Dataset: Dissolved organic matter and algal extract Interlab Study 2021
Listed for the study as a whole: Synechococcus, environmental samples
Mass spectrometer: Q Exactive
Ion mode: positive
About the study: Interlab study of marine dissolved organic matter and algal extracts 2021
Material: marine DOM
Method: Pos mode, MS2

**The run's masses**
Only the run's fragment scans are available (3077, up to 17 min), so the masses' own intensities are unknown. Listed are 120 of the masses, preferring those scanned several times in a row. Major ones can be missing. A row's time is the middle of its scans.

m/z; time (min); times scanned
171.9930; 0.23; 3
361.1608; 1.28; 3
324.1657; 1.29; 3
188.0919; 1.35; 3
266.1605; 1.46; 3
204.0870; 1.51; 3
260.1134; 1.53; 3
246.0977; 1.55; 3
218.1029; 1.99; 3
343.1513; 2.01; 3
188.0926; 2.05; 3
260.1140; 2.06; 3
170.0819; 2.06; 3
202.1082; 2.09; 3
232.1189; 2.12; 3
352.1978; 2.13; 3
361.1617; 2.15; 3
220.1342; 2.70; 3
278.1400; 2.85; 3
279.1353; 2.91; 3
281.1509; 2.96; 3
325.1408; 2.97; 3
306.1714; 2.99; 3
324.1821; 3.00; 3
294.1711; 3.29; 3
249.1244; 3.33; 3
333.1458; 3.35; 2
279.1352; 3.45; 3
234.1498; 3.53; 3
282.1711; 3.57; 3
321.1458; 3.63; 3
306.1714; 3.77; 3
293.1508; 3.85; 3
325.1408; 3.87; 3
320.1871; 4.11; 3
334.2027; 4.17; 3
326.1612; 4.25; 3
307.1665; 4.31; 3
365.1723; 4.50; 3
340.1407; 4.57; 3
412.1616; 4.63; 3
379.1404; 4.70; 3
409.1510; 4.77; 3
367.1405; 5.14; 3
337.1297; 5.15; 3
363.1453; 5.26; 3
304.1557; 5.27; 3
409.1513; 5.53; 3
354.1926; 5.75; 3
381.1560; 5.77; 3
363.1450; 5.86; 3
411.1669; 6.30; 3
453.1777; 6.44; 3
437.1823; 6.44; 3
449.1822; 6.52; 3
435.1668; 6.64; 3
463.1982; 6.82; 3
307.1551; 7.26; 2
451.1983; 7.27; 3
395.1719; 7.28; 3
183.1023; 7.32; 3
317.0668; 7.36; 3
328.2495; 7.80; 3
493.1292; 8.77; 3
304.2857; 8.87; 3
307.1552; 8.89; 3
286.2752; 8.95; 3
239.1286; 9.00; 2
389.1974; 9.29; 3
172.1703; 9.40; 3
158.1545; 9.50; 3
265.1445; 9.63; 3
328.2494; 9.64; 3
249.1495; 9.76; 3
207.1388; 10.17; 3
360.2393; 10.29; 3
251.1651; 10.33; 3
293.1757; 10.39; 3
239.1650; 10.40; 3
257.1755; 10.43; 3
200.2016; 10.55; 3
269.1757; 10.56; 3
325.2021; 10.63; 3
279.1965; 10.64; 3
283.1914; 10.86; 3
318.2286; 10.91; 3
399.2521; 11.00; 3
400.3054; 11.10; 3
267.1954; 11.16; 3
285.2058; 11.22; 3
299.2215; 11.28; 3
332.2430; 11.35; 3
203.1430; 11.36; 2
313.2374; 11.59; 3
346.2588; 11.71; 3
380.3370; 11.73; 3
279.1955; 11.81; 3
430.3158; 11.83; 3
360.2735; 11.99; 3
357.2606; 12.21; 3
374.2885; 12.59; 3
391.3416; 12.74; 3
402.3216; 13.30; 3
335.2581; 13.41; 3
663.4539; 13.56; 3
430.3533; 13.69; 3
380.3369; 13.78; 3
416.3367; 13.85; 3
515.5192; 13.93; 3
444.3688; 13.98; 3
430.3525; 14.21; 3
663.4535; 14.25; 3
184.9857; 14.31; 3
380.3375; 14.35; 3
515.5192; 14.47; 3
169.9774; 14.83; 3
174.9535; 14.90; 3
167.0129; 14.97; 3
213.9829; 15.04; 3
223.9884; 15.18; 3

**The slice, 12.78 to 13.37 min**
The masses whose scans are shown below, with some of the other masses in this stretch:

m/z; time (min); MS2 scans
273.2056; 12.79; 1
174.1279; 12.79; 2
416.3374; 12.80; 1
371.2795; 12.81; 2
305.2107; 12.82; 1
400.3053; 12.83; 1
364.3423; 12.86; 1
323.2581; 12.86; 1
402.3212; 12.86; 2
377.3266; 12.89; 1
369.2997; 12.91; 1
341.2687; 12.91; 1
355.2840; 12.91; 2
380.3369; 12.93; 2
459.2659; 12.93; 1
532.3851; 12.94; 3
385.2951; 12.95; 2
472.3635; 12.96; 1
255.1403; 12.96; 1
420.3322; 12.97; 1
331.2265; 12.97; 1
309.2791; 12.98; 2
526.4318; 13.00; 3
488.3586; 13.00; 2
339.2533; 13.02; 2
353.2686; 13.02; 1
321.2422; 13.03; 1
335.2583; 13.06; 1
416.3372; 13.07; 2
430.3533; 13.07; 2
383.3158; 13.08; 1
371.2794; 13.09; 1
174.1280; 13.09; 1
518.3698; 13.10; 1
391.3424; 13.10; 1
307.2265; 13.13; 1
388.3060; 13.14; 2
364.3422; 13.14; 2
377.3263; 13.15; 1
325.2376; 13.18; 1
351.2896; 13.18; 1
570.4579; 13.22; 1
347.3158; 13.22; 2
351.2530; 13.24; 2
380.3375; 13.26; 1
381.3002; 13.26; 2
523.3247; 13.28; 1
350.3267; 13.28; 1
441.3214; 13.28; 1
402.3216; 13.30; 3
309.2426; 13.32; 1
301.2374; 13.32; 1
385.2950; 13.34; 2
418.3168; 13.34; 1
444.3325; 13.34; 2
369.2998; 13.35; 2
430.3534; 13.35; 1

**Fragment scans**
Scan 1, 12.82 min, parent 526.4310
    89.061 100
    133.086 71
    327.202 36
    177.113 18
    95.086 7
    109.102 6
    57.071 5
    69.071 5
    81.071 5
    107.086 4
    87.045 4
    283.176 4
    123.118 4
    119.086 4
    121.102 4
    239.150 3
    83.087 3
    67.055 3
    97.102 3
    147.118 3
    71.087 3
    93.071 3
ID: C27H60NO8+; most likely C27H56O8 as [M+NH4]+. No structure assigned. Class: Organooxygen compounds.
Peak assignments: 57.071 = C4H9+; 69.071 = C5H9+; 81.071 = C6H9+; 95.086 = C7H11+; 107.086 = C8H11+; 109.102 = C8H13+
Chance of each structure for C27H56O8 [M+NH4]+: 0.19 CCCCCCCCCCCCCOCCOCCOCCOCCOCCOCCOCCO; 0.10 CCCCCCCCCCCC(C)OCCOCCOCCOCCOCCOCCOCCO (in silico); 0.71 other

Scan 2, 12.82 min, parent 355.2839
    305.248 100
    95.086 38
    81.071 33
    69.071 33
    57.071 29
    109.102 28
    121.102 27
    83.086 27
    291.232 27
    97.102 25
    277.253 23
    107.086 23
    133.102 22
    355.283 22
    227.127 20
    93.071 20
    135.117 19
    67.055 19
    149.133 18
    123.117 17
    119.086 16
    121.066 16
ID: C19H40NaO4+; most likely C19H40O4 as [M+Na]+. No structure assigned. This ion alone may not settle the call.
Peak assignments: 57.071 = C4H9+; 67.055 = C5H7+; 69.071 = C5H9+; 81.071 = C6H9+; 83.086 = C6H11+; 93.071 = C7H9+; 95.086 = C7H11+; 97.102 = C7H13+; 107.086 = C8H11+; 109.102 = C8H13+; 119.086 = C9H11+; 123.117 = C9H15+; 135.117 = C10H15+; 149.133 = C11H17+; 227.127 = C10H20NaO4+; 277.253 = C17H34NaO+ (loss of C2H6O3); 355.283 = C19H40NaO4+ precursor

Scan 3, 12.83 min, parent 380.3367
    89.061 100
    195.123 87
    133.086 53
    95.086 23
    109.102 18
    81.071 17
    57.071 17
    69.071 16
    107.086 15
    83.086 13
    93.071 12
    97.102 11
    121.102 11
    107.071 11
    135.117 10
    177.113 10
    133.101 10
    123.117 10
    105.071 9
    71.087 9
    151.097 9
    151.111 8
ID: Likely 3,6,9,12-Tetraoxatetracosan-1-ol, CCCCCCCCCCCCOCCOCCOCCOCCO or a close isomer (C20H42O5, [M+NH4]+).
Peak assignments: 57.071 = C4H9+; 69.071 = C5H9+; 71.087 = C5H11+; 81.071 = C6H9+; 83.086 = C6H11+; 93.071 = C7H9+; 95.086 = C7H11+; 97.102 = C7H13+; 105.071 = C8H9+; 107.071 = C4H11O3+; 107.086 = C8H11+; 109.102 = C8H13+; 123.117 = C9H15+; 135.117 = C10H15+; 151.097 = C6H15O4+
Chance of each structure for C20H42O5 [M+NH4]+: 0.27 3,6,9,12-Tetraoxatetracosan-1-ol, CCCCCCCCCCCCOCCOCCOCCOCCO; 0.73 other

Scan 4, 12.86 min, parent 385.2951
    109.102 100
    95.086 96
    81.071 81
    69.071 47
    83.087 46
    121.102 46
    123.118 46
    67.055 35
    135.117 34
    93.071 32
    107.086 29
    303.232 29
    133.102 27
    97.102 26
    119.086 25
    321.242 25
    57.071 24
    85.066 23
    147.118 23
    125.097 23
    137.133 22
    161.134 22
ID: Likely 3,6,9,12-Tetraoxatetracosan-1-ol, CCCCCCCCCCCCOCCOCCOCCOCCO or a close isomer (C20H42O5, [M+Na]+). This ion alone may not settle the call.
Peak assignments: 57.071 = C4H9+; 67.055 = C5H7+; 69.071 = C5H9+; 81.071 = C6H9+; 83.087 = C6H11+; 85.066 = C5H9O+; 93.071 = C7H9+; 95.086 = C7H11+; 97.102 = C7H13+; 107.086 = C8H11+; 109.102 = C8H13+; 119.086 = C9H11+; 123.118 = C9H15+; 125.097 = C8H13O+; 135.117 = C10H15+; 137.133 = C10H17+; 147.118 = C11H15+; 161.134 = C12H17+

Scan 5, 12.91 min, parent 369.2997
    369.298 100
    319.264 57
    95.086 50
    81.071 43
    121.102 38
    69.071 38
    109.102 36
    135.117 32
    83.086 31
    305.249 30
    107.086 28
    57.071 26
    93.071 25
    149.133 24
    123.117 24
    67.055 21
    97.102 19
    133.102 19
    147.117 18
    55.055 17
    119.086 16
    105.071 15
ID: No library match. No formula scored well. Small ions: 149.133 C11H17+, 135.117 C10H15+, 123.117 C9H15+, 119.086 C9H11+, 109.102 C8H13+, 107.086 C8H11+, 105.071 C8H9+, 97.102 C7H13+, 95.086 C7H11+, 93.071 C7H9+, 83.086 C6H11+, 81.071 C6H9+, 69.071 C5H9+, 67.055 C5H7+, 57.071 C4H9+, 55.055 C4H7+.

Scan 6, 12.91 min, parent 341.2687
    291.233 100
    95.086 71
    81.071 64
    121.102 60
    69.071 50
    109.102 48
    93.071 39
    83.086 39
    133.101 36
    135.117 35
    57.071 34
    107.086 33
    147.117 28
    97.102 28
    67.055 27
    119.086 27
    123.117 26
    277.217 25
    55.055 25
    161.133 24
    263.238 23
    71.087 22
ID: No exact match. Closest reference: FA 18:1;O methyl ester ([M+H-H2O]+ 295.2632), shifted by +46.0055 (+CH2O2). That gives C20H37O4+. The link is tentative.
Peak assignments: 55.055 = C4H7+; 57.071 = C4H9+; 67.055 = C5H7+; 69.071 = C5H9+; 71.087 = C5H11+; 81.071 = C6H9+; 83.086 = C6H11+; 93.071 = C7H9+; 95.086 = C7H11+; 97.102 = C7H13+; 107.086 = C8H11+; 109.102 = C8H13+; 119.086 = C9H11+; 123.117 = C9H15+; 135.117 = C10H15+; 147.117 = C11H15+; 161.133 = C12H17+; 263.238 = C18H31O+ (loss of C2H6O3); 291.233 = C19H31O2+

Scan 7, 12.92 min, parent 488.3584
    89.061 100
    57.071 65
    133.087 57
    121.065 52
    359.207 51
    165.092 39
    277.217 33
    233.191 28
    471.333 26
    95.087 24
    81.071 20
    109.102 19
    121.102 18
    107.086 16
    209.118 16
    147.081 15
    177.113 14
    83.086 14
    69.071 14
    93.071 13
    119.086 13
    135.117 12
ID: Likely CC(C)(C)CC(C)(C)c1ccc(OCCOCCOCCOCCOCCOCCO)cc1 (C26H46O7, [M+NH4]+).
Peak assignments: 57.071 = C4H9+ (*C(C)(C)C); 69.071 = C5H9+; 81.071 = C6H9+; 83.086 = C6H11+; 93.071 = C7H9+; 95.087 = C7H11+; 107.086 = C8H11+; 109.102 = C8H13+; 119.086 = C9H11+; 121.065 = C8H9O+; 135.117 = C10H15+; 147.081 = C10H11O+; 165.092 = C10H13O2+; 209.118 = C12H17O3+; 359.207 = C18H31O7+ (*c1ccc(OCCOCCOCCOCCOCCOCCO)cc1); 471.333 = C26H47O7+ (loss of NH3)
Chance of each structure for C26H46O7 [M+NH4]+: 0.75 CC(C)(C)CC(C)(C)c1ccc(OCCOCCOCCOCCOCCOCCO)cc1; 0.25 other

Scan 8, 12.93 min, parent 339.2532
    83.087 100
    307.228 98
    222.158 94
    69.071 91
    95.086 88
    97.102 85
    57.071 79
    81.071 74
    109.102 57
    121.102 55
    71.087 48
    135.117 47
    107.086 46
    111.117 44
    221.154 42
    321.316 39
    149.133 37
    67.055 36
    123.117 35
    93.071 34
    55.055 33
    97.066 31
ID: The ion is C20H35O4+.
Peak assignments: 55.055 = C4H7+; 57.071 = C4H9+; 67.055 = C5H7+; 69.071 = C5H9+; 71.087 = C5H11+; 81.071 = C6H9+; 83.087 = C6H11+; 93.071 = C7H9+; 95.086 = C7H11+; 97.066 = C6H9O+; 97.102 = C7H13+; 107.086 = C8H11+; 109.102 = C8H13+; 111.117 = C8H15+; 123.117 = C9H15+; 135.117 = C10H15+; 149.133 = C11H17+; 307.228 = C19H31O3+ (loss of CH4O)

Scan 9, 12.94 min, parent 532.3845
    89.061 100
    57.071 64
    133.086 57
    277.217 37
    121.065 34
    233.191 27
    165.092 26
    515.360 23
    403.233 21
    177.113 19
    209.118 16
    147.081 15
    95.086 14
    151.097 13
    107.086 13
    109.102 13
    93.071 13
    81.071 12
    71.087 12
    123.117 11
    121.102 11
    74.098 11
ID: Tentatively CC(C)(C)CC(C)(C)c1ccc(OCCOCCOCCOCCOCCOCCOCCO)cc1 or a related isomer (C28H50O8, [M+NH4]+).
Peak assignments: 57.071 = C4H9+; 71.087 = C5H11+; 81.071 = C6H9+; 93.071 = C7H9+; 95.086 = C7H11+; 107.086 = C8H11+; 109.102 = C8H13+; 121.065 = C8H9O+; 123.117 = C9H15+; 151.097 = C6H15O4+; 165.092 = C10H13O2+; 209.118 = C12H17O3+; 233.191 = C16H25O+; 515.360 = C28H51O8+ (loss of NH3)
Chance of each structure for C28H50O8 [M+NH4]+: 0.43 CC(C)(C)CC(C)(C)c1ccc(OCCOCCOCCOCCOCCOCCOCCO)cc1; 0.57 other

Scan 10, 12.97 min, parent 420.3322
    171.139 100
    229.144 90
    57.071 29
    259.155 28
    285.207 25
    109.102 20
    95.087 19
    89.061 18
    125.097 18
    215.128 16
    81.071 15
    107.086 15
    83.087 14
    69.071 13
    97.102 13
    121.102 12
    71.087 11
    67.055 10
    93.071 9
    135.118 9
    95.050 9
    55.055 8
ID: C22H46NO6+; most likely C22H42O6 as [M+NH4]+. No structure assigned.
Peak assignments: 55.055 = C4H7+; 57.071 = C4H9+; 67.055 = C5H7+; 69.071 = C5H9+; 71.087 = C5H11+; 81.071 = C6H9+; 83.087 = C6H11+; 93.071 = C7H9+; 95.050 = C6H7O+; 95.087 = C7H11+; 97.102 = C7H13+; 107.086 = C8H11+; 109.102 = C8H13+; 125.097 = C8H13O+; 135.118 = C10H15+; 171.139 = C10H19O2+; 229.144 = C12H21O4+

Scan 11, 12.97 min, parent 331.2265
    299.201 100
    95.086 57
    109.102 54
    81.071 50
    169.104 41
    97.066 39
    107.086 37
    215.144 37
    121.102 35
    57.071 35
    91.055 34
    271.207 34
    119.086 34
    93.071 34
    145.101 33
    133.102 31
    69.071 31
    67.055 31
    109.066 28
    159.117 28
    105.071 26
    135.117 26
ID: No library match. Candidate ion formulas, none certain: C19H32NaO3+ 0.12. Mass differences fit CH4O to 299.201, C2H4O2 to 271.207. Small ions: 135.117 C10H15+, 119.086 C9H11+, 109.102 C8H13+, 107.086 C8H11+, 105.071 C8H9+, 97.066 C6H9O+, 95.086 C7H11+, 93.071 C7H9+, 91.055 C7H7+, 81.071 C6H9+, 69.071 C5H9+, 67.055 C5H7+, 57.071 C4H9+. Often a marker: 91.055 (benzyl or tropylium); isomers are possible.

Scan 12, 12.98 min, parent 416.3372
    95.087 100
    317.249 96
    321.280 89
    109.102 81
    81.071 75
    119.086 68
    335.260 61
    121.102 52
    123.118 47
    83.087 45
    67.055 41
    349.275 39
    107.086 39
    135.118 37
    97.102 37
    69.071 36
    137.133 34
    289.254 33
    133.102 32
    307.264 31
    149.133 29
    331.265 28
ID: C23H46NO5+; most likely C23H42O5 as [M+NH4]+. No structure assigned.
Peak assignments: 67.055 = C5H7+; 69.071 = C5H9+; 81.071 = C6H9+; 83.087 = C6H11+; 95.087 = C7H11+; 97.102 = C7H13+; 107.086 = C8H11+; 109.102 = C8H13+; 119.086 = C9H11+; 123.118 = C9H15+; 135.118 = C10H15+; 137.133 = C10H17+; 149.133 = C11H17+; 289.254 = C20H33O+; 307.264 = C20H35O2+; 317.249 = C21H33O2+; 321.280 = C21H37O2+; 331.265 = C22H35O2+; 335.260 = C21H35O3+; 349.275 = C22H37O3+

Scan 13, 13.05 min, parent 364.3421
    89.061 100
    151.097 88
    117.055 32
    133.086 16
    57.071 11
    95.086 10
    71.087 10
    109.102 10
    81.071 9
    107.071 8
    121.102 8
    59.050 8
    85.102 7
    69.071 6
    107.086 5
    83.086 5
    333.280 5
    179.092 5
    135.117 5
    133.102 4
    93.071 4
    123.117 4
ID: C20H46NO4+; most likely C20H42O4 as [M+NH4]+. No structure assigned.
Peak assignments: 57.071 = C4H9+; 59.050 = C3H7O+; 69.071 = C5H9+; 71.087 = C5H11+; 81.071 = C6H9+; 83.086 = C6H11+; 85.102 = C6H13+; 93.071 = C7H9+; 95.086 = C7H11+; 107.071 = C4H11O3+; 107.086 = C8H11+; 109.102 = C8H13+; 117.055 = C5H9O3+; 123.117 = C9H15+; 135.117 = C10H15+; 151.097 = C6H15O4+
Chance of each structure for C20H42O4 [M+NH4]+: 0.44 2-[2-(2-tetradecoxyethoxy)ethoxy]ethanol, CCCCCCCCCCCCCCOCCOCCOCCO; 0.06 2-[2-(2-tetradecan-2-yloxyethoxy)ethoxy]ethanol, CCCCCCCCCCCCC(C)OCCOCCOCCO; 0.50 other

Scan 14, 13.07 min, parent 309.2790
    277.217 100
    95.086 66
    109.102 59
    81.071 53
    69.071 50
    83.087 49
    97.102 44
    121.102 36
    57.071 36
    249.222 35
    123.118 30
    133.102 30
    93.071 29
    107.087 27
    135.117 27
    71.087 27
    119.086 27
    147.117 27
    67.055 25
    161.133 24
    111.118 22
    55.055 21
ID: The ion is C20H37O2+.
Peak assignments: 55.055 = C4H7+; 57.071 = C4H9+; 67.055 = C5H7+; 69.071 = C5H9+; 71.087 = C5H11+; 81.071 = C6H9+; 83.087 = C6H11+; 93.071 = C7H9+; 95.086 = C7H11+; 97.102 = C7H13+; 107.087 = C8H11+; 109.102 = C8H13+; 111.118 = C8H15+; 119.086 = C9H11+; 123.118 = C9H15+; 135.117 = C10H15+; 147.117 = C11H15+; 161.133 = C12H17+; 249.222 = C17H29O+ (loss of C3H8O)

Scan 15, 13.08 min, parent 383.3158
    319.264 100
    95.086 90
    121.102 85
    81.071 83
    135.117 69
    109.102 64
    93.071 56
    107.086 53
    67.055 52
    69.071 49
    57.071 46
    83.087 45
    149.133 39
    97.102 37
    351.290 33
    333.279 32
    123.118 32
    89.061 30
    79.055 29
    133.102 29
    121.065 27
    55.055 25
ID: C23H43O4+; most likely C23H42O4 as [M+H]+. No structure assigned. Class: Fatty Acyls.
Peak assignments: 55.055 = C4H7+; 57.071 = C4H9+; 67.055 = C5H7+; 69.071 = C5H9+; 79.055 = C6H7+; 81.071 = C6H9+; 83.087 = C6H11+; 93.071 = C7H9+; 95.086 = C7H11+; 97.102 = C7H13+; 107.086 = C8H11+; 109.102 = C8H13+; 121.065 = C8H9O+; 123.118 = C9H15+; 135.117 = C10H15+; 149.133 = C11H17+
Chance of each structure for C23H42O4 [M+H]+: 0.15 dimethyl henicos-10-enedioate, COC(=O)CCCCCCCCC=CCCCCCCCCCC(=O)OC; 0.85 other

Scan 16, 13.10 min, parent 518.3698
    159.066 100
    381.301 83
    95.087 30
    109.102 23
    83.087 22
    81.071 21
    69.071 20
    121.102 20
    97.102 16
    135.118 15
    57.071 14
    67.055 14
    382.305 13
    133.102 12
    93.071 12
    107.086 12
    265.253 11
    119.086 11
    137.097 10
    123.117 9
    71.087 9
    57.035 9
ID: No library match. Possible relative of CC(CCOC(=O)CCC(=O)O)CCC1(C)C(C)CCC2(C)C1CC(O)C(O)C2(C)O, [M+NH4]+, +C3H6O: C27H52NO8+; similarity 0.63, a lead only. Candidate ion formulas, none certain: C27H52NO8+ 0.71. If C27H52NO8+: assigned product ions: 381.301 C23H41O4+, 265.253 C18H33O+, 159.066 C7H11O4+, 137.097 C9H13O+, 135.118 C10H15+, 123.117 C9H15+, 119.086 C9H11+, 109.102 C8H13+, 107.086 C8H11+, 97.102 C7H13+, 95.087 C7H11+, 93.071 C7H9+, 83.087 C6H11+, 81.071 C6H9+, 71.087 C5H11+, 69.071 C5H9+, 67.055 C5H7+, 57.071 C4H9+, 57.035 C3H5O+.

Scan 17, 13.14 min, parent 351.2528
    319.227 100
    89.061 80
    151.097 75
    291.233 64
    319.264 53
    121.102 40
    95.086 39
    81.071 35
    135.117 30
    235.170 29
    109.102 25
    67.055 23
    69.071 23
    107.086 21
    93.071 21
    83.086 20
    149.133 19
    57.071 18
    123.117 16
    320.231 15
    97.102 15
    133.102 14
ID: Best ion formula, uncertain: C21H35O4+. This scan alone may not settle the call.
Peak assignments: 57.071 = C4H9+; 67.055 = C5H7+; 69.071 = C5H9+; 81.071 = C6H9+; 83.086 = C6H11+; 93.071 = C7H9+; 95.086 = C7H11+; 97.102 = C7H13+; 107.086 = C8H11+; 109.102 = C8H13+; 123.117 = C9H15+; 135.117 = C10H15+; 149.133 = C11H17+; 151.097 = C6H15O4+; 291.233 = C19H31O2+ (loss of C2H4O2)

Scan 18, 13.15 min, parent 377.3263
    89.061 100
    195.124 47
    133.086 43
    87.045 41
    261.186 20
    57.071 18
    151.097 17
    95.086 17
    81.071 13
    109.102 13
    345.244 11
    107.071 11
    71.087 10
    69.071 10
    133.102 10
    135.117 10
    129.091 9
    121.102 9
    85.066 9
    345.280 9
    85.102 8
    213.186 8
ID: Tentatively 2-[2-[2-(2-tridecoxyethoxy)ethoxy]ethoxy]ethanol, CCCCCCCCCCCCCOCCOCCOCCOCCO or a related isomer (C21H44O5, [M+H]+). Class: Organooxygen compounds.
Peak assignments: 57.071 = C4H9+; 69.071 = C5H9+; 71.087 = C5H11+; 81.071 = C6H9+; 85.066 = C5H9O+; 85.102 = C6H13+; 87.045 = C4H7O2+; 95.086 = C7H11+; 107.071 = C4H11O3+; 109.102 = C8H13+; 129.091 = C7H13O2+; 135.117 = C10H15+; 151.097 = C6H15O4+; 195.124 = C8H19O5+

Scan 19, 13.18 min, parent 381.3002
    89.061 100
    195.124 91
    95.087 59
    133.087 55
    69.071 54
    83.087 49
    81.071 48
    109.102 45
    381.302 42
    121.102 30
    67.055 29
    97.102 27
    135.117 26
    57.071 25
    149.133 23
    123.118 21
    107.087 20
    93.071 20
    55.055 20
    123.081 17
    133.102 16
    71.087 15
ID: Best ion formula, uncertain: C23H41O4+. This scan alone may not settle the call.
Peak assignments: 55.055 = C4H7+; 57.071 = C4H9+; 67.055 = C5H7+; 69.071 = C5H9+; 71.087 = C5H11+; 81.071 = C6H9+; 83.087 = C6H11+; 93.071 = C7H9+; 95.087 = C7H11+; 97.102 = C7H13+; 107.087 = C8H11+; 109.102 = C8H13+; 123.118 = C9H15+; 135.117 = C10H15+; 149.133 = C11H17+; 381.302 = C23H41O4+ precursor

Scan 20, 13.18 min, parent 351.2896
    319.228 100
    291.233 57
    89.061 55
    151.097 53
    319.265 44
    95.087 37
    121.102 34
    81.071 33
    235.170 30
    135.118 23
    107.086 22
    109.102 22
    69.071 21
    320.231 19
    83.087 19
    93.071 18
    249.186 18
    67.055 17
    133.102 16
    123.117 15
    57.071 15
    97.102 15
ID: Best ion formula, uncertain: C22H39O3+.
Peak assignments: 57.071 = C4H9+; 67.055 = C5H7+; 69.071 = C5H9+; 81.071 = C6H9+; 83.087 = C6H11+; 93.071 = C7H9+; 95.087 = C7H11+; 97.102 = C7H13+; 107.086 = C8H11+; 109.102 = C8H13+; 123.117 = C9H15+; 135.118 = C10H15+; 235.170 = C15H23O2+; 249.186 = C16H25O2+; 291.233 = C19H31O2+ (loss of C3H8O); 319.265 = C21H35O2+ (loss of CH4O)

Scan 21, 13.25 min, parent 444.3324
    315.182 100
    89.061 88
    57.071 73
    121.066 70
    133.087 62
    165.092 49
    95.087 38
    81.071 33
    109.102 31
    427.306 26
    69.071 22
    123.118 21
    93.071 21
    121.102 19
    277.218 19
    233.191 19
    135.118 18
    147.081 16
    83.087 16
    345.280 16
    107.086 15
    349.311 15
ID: Tentatively CC(C)(C)CC(C)(C)c1ccc(OCCOCCOCCOCCOCCO)cc1 or a related isomer (C24H42O6, [M+NH4]+).
Peak assignments: 57.071 = C4H9+; 69.071 = C5H9+; 81.071 = C6H9+; 83.087 = C6H11+; 93.071 = C7H9+; 95.087 = C7H11+; 107.086 = C8H11+; 109.102 = C8H13+; 121.066 = C8H9O+; 123.118 = C9H15+; 135.118 = C10H15+; 147.081 = C10H11O+; 165.092 = C10H13O2+; 233.191 = C16H25O+; 315.182 = C16H27O6+; 345.280 = C23H37O2+; 349.311 = C23H41O2+ (loss of CH5NO4)
Chance of each structure for C24H42O6 [M+NH4]+: 0.34 CC(C)(C)CC(C)(C)c1ccc(OCCOCCOCCOCCOCCO)cc1; 0.66 other

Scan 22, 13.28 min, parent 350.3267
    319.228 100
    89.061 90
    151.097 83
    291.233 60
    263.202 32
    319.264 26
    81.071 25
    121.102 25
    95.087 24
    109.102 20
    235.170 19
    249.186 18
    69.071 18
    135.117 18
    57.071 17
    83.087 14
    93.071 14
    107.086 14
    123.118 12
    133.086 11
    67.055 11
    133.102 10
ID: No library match. No formula scored well. Small ions: 135.117 C10H15+, 123.118 C9H15+, 109.102 C8H13+, 107.086 C8H11+, 95.087 C7H11+, 93.071 C7H9+, 89.061 C4H9O2+, 83.087 C6H11+, 81.071 C6H9+, 69.071 C5H9+, 67.055 C5H7+, 57.071 C4H9+. Often a marker: 89.061 (polyethylene glycol unit); isomers are possible.

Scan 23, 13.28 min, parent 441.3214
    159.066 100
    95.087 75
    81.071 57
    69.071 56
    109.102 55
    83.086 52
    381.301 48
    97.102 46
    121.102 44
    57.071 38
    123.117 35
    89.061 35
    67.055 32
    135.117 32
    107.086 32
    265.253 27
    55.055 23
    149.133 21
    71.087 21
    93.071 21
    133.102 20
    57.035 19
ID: C25H45O6+; most likely C25H44O6 as [M+H]+. No structure assigned.
Peak assignments: 55.055 = C4H7+; 57.035 = C3H5O+; 57.071 = C4H9+; 67.055 = C5H7+; 69.071 = C5H9+; 71.087 = C5H11+; 81.071 = C6H9+; 83.086 = C6H11+; 93.071 = C7H9+; 95.087 = C7H11+; 97.102 = C7H13+; 107.086 = C8H11+; 109.102 = C8H13+; 123.117 = C9H15+; 135.117 = C10H15+; 149.133 = C11H17+; 159.066 = C7H11O4+; 381.301 = C23H41O4+ (loss of C2H4O2)

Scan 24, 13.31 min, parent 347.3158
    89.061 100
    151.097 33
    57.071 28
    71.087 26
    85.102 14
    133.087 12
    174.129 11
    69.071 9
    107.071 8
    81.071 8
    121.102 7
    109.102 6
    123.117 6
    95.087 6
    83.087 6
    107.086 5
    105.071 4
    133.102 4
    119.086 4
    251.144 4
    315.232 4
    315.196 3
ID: This mass peaks at the same time as that of scan 13, and together they fit one molecule, C20H42O4, as [M+NH4]+ there and [M+H]+ here. Tentatively 2-[2-(2-tetradecoxyethoxy)ethoxy]ethanol, CCCCCCCCCCCCCCOCCOCCOCCO or a related isomer (C20H42O4, [M+H]+).
Peak assignments: 57.071 = C4H9+; 69.071 = C5H9+; 71.087 = C5H11+; 81.071 = C6H9+; 83.087 = C6H11+; 85.102 = C6H13+; 95.087 = C7H11+; 105.071 = C8H9+; 107.071 = C4H11O3+; 107.086 = C8H11+; 109.102 = C8H13+; 119.086 = C9H11+; 123.117 = C9H15+; 151.097 = C6H15O4+

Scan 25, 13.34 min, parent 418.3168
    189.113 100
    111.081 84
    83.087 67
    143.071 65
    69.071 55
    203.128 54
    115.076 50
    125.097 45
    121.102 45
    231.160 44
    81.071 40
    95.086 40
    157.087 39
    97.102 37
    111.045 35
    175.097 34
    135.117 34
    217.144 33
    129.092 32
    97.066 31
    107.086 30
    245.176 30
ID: C22H44NO6+; most likely C22H40O6 as [M+NH4]+. No structure assigned.
Peak assignments: 69.071 = C5H9+; 81.071 = C6H9+; 83.087 = C6H11+; 95.086 = C7H11+; 97.066 = C6H9O+; 97.102 = C7H13+; 107.086 = C8H11+; 111.045 = C6H7O2+; 111.081 = C7H11O+; 115.076 = C6H11O2+; 125.097 = C8H13O+; 129.092 = C7H13O2+; 135.117 = C10H15+; 143.071 = C7H11O3+; 157.087 = C8H13O3+; 175.097 = C8H15O4+; 189.113 = C9H17O4+; 203.128 = C10H19O4+; 217.144 = C11H21O4+; 231.160 = C12H23O4+; 245.176 = C13H25O4+

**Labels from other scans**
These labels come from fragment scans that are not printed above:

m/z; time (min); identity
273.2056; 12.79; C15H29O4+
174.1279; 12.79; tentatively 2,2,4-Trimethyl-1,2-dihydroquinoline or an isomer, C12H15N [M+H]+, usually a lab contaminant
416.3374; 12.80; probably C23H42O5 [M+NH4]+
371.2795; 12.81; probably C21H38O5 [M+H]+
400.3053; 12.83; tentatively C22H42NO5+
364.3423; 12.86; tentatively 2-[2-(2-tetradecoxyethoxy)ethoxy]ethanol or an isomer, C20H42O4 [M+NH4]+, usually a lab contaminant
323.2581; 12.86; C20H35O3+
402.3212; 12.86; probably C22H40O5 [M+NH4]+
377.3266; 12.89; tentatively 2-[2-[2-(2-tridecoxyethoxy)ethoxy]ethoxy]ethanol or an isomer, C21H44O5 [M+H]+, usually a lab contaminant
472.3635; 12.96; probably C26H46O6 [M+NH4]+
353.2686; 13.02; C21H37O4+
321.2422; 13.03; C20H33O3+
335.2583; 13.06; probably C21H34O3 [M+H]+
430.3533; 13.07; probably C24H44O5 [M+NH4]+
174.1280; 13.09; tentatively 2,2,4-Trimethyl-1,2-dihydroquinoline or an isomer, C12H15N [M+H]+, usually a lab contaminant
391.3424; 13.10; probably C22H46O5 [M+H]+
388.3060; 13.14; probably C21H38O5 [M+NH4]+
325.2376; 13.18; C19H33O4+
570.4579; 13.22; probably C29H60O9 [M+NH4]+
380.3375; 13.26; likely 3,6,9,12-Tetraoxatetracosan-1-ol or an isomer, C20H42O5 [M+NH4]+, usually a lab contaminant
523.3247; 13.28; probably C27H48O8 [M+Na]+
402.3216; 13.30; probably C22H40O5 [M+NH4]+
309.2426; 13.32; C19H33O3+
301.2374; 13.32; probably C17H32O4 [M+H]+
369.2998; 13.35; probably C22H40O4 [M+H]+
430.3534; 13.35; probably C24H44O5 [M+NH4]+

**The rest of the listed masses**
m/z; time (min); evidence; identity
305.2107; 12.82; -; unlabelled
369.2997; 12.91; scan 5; unlabelled
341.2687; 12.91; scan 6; C20H37O4+
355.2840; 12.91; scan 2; probably C19H40O4 [M+Na]+
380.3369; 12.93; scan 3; likely 3,6,9,12-Tetraoxatetracosan-1-ol or an isomer, C20H42O5 [M+NH4]+, usually a lab contaminant
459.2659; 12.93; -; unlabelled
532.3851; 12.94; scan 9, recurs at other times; tentatively CC(C)(C)CC(C)(C)c1ccc(OCCOCCOCCOCCOCCOCCOCCO)cc1 or an isomer, C28H50O8 [M+NH4]+, usually a lab contaminant (perhaps background, or a peak's tail)
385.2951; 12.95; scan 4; likely 3,6,9,12-Tetraoxatetracosan-1-ol or an isomer, C20H42O5 [M+Na]+, usually a lab contaminant
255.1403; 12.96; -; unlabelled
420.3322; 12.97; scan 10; probably C22H42O6 [M+NH4]+
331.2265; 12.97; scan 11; unlabelled
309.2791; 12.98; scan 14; C20H37O2+
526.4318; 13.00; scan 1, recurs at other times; probably C27H56O8 [M+NH4]+ (perhaps background, or a peak's tail)
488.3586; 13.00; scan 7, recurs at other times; likely CC(C)(C)CC(C)(C)c1ccc(OCCOCCOCCOCCOCCOCCO)cc1, C26H46O7 [M+NH4]+, usually a lab contaminant (perhaps background, or a peak's tail)
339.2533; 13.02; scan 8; C20H35O4+
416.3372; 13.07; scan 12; probably C23H42O5 [M+NH4]+
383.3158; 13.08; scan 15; probably C23H42O4 [M+H]+
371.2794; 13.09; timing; probably [M+H]+ of the molecule that gives 388.3060 (C21H38O5)
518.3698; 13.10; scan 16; unlabelled
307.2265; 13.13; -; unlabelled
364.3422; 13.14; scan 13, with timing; probably [M+NH4]+ of the molecule that gives 347.3158 (tentatively 2-[2-(2-tetradecoxyethoxy)ethoxy]ethanol or an isomer), usually a lab contaminant
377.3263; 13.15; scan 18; tentatively 2-[2-[2-(2-tridecoxyethoxy)ethoxy]ethoxy]ethanol or an isomer, C21H44O5 [M+H]+, usually a lab contaminant
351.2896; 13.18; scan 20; tentatively C22H39O3+
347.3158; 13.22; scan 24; tentatively 2-[2-(2-tetradecoxyethoxy)ethoxy]ethanol or an isomer, C20H42O4 [M+H]+, usually a lab contaminant
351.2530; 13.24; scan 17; tentatively C21H35O4+
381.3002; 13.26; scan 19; tentatively C23H41O4+
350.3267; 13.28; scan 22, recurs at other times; unlabelled (perhaps background, or a peak's tail)
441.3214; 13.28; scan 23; probably C25H44O6 [M+H]+
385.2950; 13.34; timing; probably [M+H]+ of the molecule that gives 402.3216 (C22H40O5)
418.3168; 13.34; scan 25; probably C22H40O6 [M+NH4]+
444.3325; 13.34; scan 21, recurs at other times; tentatively CC(C)(C)CC(C)(C)c1ccc(OCCOCCOCCOCCOCCO)cc1 or an isomer, C24H42O6 [M+NH4]+, usually a lab contaminant (perhaps background, or a peak's tail)

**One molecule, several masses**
- At 13.14 min, 2 masses probably come from one molecule, C21H38O5: 388.3060 [M+NH4]+ and 371.2794 [M+H]+.
- At 13.22 min, 2 masses probably come from one molecule, tentatively 2-[2-(2-tetradecoxyethoxy)ethoxy]ethanol or an isomer (C20H42O4), usually a lab contaminant: 347.3158 [M+H]+ and 364.3422 [M+NH4]+.
- At 13.30 min, 2 masses probably come from one molecule, C22H40O5: 402.3216 [M+NH4]+ and 385.2950 [M+H]+.